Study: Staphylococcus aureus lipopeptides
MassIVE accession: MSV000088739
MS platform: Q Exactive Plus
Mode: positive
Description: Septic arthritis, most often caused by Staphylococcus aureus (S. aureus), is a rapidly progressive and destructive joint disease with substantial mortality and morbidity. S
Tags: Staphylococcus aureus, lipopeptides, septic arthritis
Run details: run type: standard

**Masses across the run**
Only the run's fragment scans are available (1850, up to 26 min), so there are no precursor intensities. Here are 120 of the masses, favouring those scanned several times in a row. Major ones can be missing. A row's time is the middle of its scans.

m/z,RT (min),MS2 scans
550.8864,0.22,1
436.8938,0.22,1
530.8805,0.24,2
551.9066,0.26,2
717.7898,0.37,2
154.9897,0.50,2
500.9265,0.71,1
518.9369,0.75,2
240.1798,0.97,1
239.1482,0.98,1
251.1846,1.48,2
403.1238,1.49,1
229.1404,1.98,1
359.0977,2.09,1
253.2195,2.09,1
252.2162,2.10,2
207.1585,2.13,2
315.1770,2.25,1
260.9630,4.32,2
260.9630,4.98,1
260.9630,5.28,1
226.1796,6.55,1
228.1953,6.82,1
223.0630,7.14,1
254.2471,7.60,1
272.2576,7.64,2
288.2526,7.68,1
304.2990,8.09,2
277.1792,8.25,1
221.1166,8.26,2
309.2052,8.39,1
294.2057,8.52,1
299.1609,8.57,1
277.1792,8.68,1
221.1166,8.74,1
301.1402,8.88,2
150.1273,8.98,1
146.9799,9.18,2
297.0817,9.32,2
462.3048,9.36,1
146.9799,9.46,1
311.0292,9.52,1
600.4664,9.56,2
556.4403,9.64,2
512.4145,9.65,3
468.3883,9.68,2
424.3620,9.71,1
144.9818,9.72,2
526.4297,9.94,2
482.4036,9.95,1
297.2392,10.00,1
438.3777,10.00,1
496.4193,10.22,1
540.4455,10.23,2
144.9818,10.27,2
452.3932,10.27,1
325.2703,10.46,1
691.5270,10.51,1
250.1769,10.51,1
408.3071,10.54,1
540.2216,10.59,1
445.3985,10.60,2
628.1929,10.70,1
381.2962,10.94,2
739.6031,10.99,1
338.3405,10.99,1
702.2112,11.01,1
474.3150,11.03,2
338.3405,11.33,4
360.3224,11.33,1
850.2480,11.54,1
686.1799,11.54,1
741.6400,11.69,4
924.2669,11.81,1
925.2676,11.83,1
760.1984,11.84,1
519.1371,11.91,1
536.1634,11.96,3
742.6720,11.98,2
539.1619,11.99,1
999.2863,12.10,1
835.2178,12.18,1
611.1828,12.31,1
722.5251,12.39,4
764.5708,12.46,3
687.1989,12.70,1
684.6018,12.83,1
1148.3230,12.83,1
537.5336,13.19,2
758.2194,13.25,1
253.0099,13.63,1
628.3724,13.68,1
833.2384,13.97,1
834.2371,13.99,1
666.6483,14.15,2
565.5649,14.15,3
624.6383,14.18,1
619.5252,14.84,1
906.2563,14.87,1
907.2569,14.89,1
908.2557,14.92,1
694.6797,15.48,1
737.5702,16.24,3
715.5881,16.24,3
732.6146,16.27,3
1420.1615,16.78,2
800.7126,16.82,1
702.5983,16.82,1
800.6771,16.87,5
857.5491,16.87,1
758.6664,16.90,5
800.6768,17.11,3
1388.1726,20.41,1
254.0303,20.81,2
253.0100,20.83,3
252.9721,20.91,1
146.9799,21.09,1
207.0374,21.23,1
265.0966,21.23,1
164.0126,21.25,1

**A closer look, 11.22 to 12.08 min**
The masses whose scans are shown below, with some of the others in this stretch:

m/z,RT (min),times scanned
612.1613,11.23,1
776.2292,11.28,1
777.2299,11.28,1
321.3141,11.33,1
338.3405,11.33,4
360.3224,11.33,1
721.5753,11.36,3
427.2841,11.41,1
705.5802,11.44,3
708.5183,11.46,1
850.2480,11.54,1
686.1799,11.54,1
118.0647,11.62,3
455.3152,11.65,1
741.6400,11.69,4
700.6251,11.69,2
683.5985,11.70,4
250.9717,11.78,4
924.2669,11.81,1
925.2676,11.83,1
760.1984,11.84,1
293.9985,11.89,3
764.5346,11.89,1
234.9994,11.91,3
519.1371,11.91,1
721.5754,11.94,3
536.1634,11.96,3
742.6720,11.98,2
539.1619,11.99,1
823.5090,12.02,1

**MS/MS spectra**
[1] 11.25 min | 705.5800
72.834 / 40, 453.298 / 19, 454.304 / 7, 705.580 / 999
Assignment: Ion formula probably C42H82NaO4S+.

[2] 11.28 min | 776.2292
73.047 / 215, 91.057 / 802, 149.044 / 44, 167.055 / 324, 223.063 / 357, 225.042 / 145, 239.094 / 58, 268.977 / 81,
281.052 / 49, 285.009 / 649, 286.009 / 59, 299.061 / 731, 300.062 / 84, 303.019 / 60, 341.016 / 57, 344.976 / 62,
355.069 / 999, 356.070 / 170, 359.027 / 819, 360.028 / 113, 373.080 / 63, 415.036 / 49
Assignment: Likely siloxane background ion.

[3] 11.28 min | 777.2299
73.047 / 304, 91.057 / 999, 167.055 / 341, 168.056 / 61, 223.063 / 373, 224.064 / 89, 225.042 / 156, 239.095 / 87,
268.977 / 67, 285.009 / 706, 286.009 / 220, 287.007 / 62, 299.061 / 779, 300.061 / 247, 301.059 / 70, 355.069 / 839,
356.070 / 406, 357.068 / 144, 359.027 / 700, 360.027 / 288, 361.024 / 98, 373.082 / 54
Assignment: Likely siloxane background ion.

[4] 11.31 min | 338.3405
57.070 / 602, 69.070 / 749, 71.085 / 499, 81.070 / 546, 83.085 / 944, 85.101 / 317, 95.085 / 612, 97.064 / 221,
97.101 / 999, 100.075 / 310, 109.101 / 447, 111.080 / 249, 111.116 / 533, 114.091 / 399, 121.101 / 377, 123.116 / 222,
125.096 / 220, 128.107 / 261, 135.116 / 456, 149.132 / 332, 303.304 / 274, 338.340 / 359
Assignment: Likely formula C22H43NO ([M+H]+, ion C22H44NO+). Likely class: Fatty Acyls.
Fragment ions:
- 57.070: C4H9+
- 69.070: C5H9+
- 71.085: C5H11+
- 81.070: C6H9+
- 83.085: C6H11+
- 85.101: C6H13+
- 95.085: C7H11+
- 97.064: C6H9O+
- 97.101: C7H13+
- 100.075: C5H10NO+
- 109.101: C8H13+
- 111.080: C7H11O+
- 111.116: C8H15+
- 114.091: C6H12NO+
- 121.101: C9H13+
- 123.116: C9H15+
- 125.096: C8H13O+
- 128.107: C7H14NO+
- 135.116: C10H15+
- 149.132: C11H17+
- 303.304: C22H39+ loss of H2O + NH3
- 338.340: C22H44NO+ precursor

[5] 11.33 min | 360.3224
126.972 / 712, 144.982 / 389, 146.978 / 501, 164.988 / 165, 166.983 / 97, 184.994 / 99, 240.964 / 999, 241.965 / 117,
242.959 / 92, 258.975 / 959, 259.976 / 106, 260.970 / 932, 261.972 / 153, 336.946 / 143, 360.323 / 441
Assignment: Comes out with scan 4, and together they fit one molecule, C22H43NO, as [M+H]+ there and [M+Na]+ here. That would make the ion C22H43NNaO+.

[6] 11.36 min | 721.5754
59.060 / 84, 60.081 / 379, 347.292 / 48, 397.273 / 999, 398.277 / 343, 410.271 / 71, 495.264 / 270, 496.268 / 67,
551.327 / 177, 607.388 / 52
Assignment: Ion formula probably C42H82NaO5S+. Another ion of the same compound would help confirm this. Some main peaks are unassigned, so the spectrum may be mixed.

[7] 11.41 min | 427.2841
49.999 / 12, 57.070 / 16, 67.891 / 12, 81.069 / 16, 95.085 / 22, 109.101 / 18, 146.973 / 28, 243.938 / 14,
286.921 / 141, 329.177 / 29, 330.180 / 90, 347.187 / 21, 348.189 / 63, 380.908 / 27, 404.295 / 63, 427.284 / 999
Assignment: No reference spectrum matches. Formula: undetermined. Fragments with one fitting formula: 109.101 C8H13+, 95.085 C7H11+, 81.069 C6H9+, 57.070 C4H9+.

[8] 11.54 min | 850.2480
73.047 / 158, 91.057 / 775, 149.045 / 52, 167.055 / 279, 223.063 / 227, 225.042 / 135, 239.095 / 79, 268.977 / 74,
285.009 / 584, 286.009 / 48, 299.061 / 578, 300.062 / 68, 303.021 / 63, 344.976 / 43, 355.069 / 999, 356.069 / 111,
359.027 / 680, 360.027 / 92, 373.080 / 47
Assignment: Likely siloxane background ion.

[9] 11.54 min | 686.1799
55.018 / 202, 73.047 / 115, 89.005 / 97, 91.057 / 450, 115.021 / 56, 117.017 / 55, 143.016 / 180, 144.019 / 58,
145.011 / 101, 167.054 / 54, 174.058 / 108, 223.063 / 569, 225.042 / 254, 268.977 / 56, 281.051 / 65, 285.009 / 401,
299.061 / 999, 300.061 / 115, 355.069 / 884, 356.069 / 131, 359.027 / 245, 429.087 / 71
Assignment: Likely siloxane background ion.

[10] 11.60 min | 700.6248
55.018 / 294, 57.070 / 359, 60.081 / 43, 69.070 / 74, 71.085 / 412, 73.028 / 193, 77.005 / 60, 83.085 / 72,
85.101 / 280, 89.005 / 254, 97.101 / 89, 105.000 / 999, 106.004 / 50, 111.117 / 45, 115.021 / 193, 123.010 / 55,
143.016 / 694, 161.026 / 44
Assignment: Ion formula probably C42H86NO4S+.
Structure candidates for C42H82O4S [M+NH4]+, most likely first:
- 22% octadecyl 3-(3-octadecoxy-3-oxopropyl)sulfanylpropanoate, CCCCCCCCCCCCCCCCCCOC(=O)CCSCCC(=O)OCCCCCCCCCCCCCCCCCC
- 7% CC(C)CCCCCCCCCCCCCCCOC(=O)CCSCCC(=O)OCCCCCCCCCCCCCCCC(C)C
- 5% CCCCCCCCC(CCCCCCCC)COC(=O)CCSCCC(=O)OCC(CCCCCCCC)CCCCCCCC
- 3% CCCCCCCCCCC(CCCCCCCC)COC(=O)CCSCCC(=O)OCC(CCCCCC)CCCCCCCC
- 63% not listed
Fragment ions:
- 55.018: C3H3O+
- 57.070: C4H9+
- 69.070: C5H9+
- 71.085: C5H11+
- 73.028: C3H5O2+
- 77.005: C2H5OS+
- 83.085: C6H11+
- 85.101: C6H13+
- 89.005: C3H5OS+
- 97.101: C7H13+
- 105.000: C3H5O2S+
- 111.117: C8H15+
- 115.021: C5H7OS+
- 123.010: C3H7O3S+
- 143.016: C6H7O2S+
- 161.026: C6H9O3S+

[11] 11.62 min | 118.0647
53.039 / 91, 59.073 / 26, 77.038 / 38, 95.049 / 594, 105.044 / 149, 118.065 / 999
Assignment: Ion formula probably C8H8N+.

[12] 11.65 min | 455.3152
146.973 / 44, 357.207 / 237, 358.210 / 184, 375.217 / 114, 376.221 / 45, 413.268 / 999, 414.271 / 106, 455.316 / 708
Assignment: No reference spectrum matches. Candidate ion formulas, none certain: C30H39N4+ 0.20. Neutral losses: C3H6 to 413.268.

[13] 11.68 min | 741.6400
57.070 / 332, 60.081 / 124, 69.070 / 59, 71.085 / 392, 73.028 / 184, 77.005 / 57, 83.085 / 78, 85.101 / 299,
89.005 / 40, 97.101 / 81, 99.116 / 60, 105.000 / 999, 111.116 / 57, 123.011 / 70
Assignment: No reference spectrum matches. Formula: undetermined. Fragments with one fitting formula: 111.116 C8H15+, 99.116 C7H15+, 97.101 C7H13+, 85.101 C6H13+, 83.085 C6H11+, 73.028 C3H5O2+, 71.085 C5H11+, 69.070 C5H9+, 60.081 C3H10N+, 57.070 C4H9+.

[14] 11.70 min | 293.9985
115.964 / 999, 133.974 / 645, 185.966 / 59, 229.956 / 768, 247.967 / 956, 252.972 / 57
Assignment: Likely inorganic or metal-containing ion.

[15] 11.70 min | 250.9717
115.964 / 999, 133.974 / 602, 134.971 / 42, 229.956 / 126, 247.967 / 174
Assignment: Likely inorganic or metal-containing ion.

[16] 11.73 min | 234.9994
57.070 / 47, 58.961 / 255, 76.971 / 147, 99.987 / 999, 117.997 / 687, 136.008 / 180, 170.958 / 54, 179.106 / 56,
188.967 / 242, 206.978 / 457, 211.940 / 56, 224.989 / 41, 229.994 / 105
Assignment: Likely inorganic or metal-containing ion.

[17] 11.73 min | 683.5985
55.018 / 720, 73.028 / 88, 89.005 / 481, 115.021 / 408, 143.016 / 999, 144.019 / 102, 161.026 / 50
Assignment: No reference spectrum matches. Candidate ion formulas, none certain: C42H83O4S+ 0.10. Fragments with one fitting formula: 73.028 C3H5O2+, 55.018 C3H3O+.

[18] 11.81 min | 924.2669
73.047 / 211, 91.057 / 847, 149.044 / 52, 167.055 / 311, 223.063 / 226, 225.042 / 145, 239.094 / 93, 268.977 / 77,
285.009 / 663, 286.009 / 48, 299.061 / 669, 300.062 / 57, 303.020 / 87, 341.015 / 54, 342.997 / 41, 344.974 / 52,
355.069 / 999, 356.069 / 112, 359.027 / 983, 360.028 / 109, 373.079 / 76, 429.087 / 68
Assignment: Likely siloxane background ion.

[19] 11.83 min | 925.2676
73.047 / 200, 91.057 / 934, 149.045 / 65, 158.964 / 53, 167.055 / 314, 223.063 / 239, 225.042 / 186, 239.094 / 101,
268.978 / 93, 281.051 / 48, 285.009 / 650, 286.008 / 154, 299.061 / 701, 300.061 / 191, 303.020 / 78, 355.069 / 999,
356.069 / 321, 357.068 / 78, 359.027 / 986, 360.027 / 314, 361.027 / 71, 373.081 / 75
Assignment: Likely siloxane background ion.

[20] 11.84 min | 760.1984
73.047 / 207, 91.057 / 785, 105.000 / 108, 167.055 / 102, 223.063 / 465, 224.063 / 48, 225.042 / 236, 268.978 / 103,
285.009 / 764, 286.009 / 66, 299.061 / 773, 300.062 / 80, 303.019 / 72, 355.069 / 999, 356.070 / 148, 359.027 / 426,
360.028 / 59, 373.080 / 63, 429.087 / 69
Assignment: Likely siloxane background ion.

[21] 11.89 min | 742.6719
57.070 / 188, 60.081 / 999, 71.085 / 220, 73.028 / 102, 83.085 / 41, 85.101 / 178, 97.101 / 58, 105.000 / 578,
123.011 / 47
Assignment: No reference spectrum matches. Formula: undetermined. Fragments with one fitting formula: 97.101 C7H13+, 85.101 C6H13+, 73.028 C3H5O2+, 71.085 C5H11+, 60.081 C3H10N+, 57.070 C4H9+.

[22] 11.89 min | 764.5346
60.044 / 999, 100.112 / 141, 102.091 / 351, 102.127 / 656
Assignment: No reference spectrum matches. Formula: undetermined. Fragments with one fitting formula: 102.127 C6H16N+, 102.091 C5H12NO+, 100.112 C6H14N+, 60.044 C2H6NO+.

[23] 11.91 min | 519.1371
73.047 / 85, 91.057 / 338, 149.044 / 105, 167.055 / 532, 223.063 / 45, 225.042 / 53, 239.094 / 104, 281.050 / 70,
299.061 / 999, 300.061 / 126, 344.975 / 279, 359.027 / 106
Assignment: Likely siloxane background ion.

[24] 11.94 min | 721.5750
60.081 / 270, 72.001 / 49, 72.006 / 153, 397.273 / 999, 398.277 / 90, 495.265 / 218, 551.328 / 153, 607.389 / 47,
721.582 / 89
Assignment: Ion formula probably C42H82NaO5S+. Another ion of the same compound would help confirm this.
Fragment ions:
- 397.273: C21H42NaO3S+
- 721.582: C42H82NaO5S+ precursor

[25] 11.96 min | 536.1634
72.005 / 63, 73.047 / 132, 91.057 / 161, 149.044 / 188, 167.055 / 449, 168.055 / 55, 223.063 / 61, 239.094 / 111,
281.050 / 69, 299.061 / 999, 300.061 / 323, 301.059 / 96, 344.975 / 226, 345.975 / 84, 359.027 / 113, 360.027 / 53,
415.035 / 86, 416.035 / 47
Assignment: Likely siloxane background ion.

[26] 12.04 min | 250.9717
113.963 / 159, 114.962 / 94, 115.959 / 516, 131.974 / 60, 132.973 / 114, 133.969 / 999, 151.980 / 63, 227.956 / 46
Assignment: Likely inorganic or metal-containing ion.

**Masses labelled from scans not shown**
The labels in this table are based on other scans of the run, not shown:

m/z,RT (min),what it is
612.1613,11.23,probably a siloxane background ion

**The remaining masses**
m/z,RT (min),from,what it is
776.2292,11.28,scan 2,probably a siloxane background ion
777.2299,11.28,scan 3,probably a siloxane background ion
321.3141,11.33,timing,probably [M+H-NH3]+ of the molecule that gives 338.3405 (C22H43NO)
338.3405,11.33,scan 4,probably C22H43NO [M+H]+
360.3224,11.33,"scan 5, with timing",probably [M+Na]+ of the molecule that gives 338.3405 (C22H43NO)
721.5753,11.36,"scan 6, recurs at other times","tentatively C42H82NaO5S+ (the spectrum may be mixed) (perhaps background, or a peak's tail)"
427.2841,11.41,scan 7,unassigned
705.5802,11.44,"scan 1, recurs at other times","tentatively C42H82NaO4S+ (perhaps background, or a peak's tail)"
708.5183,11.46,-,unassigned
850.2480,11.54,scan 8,probably a siloxane background ion
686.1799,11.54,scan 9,probably a siloxane background ion
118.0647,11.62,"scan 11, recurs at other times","tentatively C8H8N+ (perhaps background, or a peak's tail)"
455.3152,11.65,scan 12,unassigned
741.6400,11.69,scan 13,unassigned
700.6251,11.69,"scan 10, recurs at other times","tentatively C42H86NO4S+ (perhaps background, or a peak's tail)"
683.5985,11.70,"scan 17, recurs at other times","unassigned (perhaps background, or a peak's tail)"
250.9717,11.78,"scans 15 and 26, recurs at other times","probably an inorganic or metal-containing ion (perhaps background, or a peak's tail)"
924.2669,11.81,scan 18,probably a siloxane background ion
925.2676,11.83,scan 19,probably a siloxane background ion
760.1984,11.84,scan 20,probably a siloxane background ion
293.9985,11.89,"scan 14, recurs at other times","probably an inorganic or metal-containing ion (perhaps background, or a peak's tail)"
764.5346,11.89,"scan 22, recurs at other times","unassigned (perhaps background, or a peak's tail)"
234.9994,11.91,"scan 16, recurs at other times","probably an inorganic or metal-containing ion (perhaps background, or a peak's tail)"
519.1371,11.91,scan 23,probably a siloxane background ion
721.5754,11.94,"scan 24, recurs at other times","tentatively C42H82NaO5S+ (perhaps background, or a peak's tail)"
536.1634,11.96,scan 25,probably a siloxane background ion
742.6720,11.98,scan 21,unassigned
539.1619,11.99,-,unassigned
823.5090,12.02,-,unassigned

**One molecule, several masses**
- At 11.33 min, 3 masses probably come from one molecule, C22H43NO: 338.3405 [M+H]+, 360.3224 [M+Na]+ and 321.3141 [M+H-NH3]+.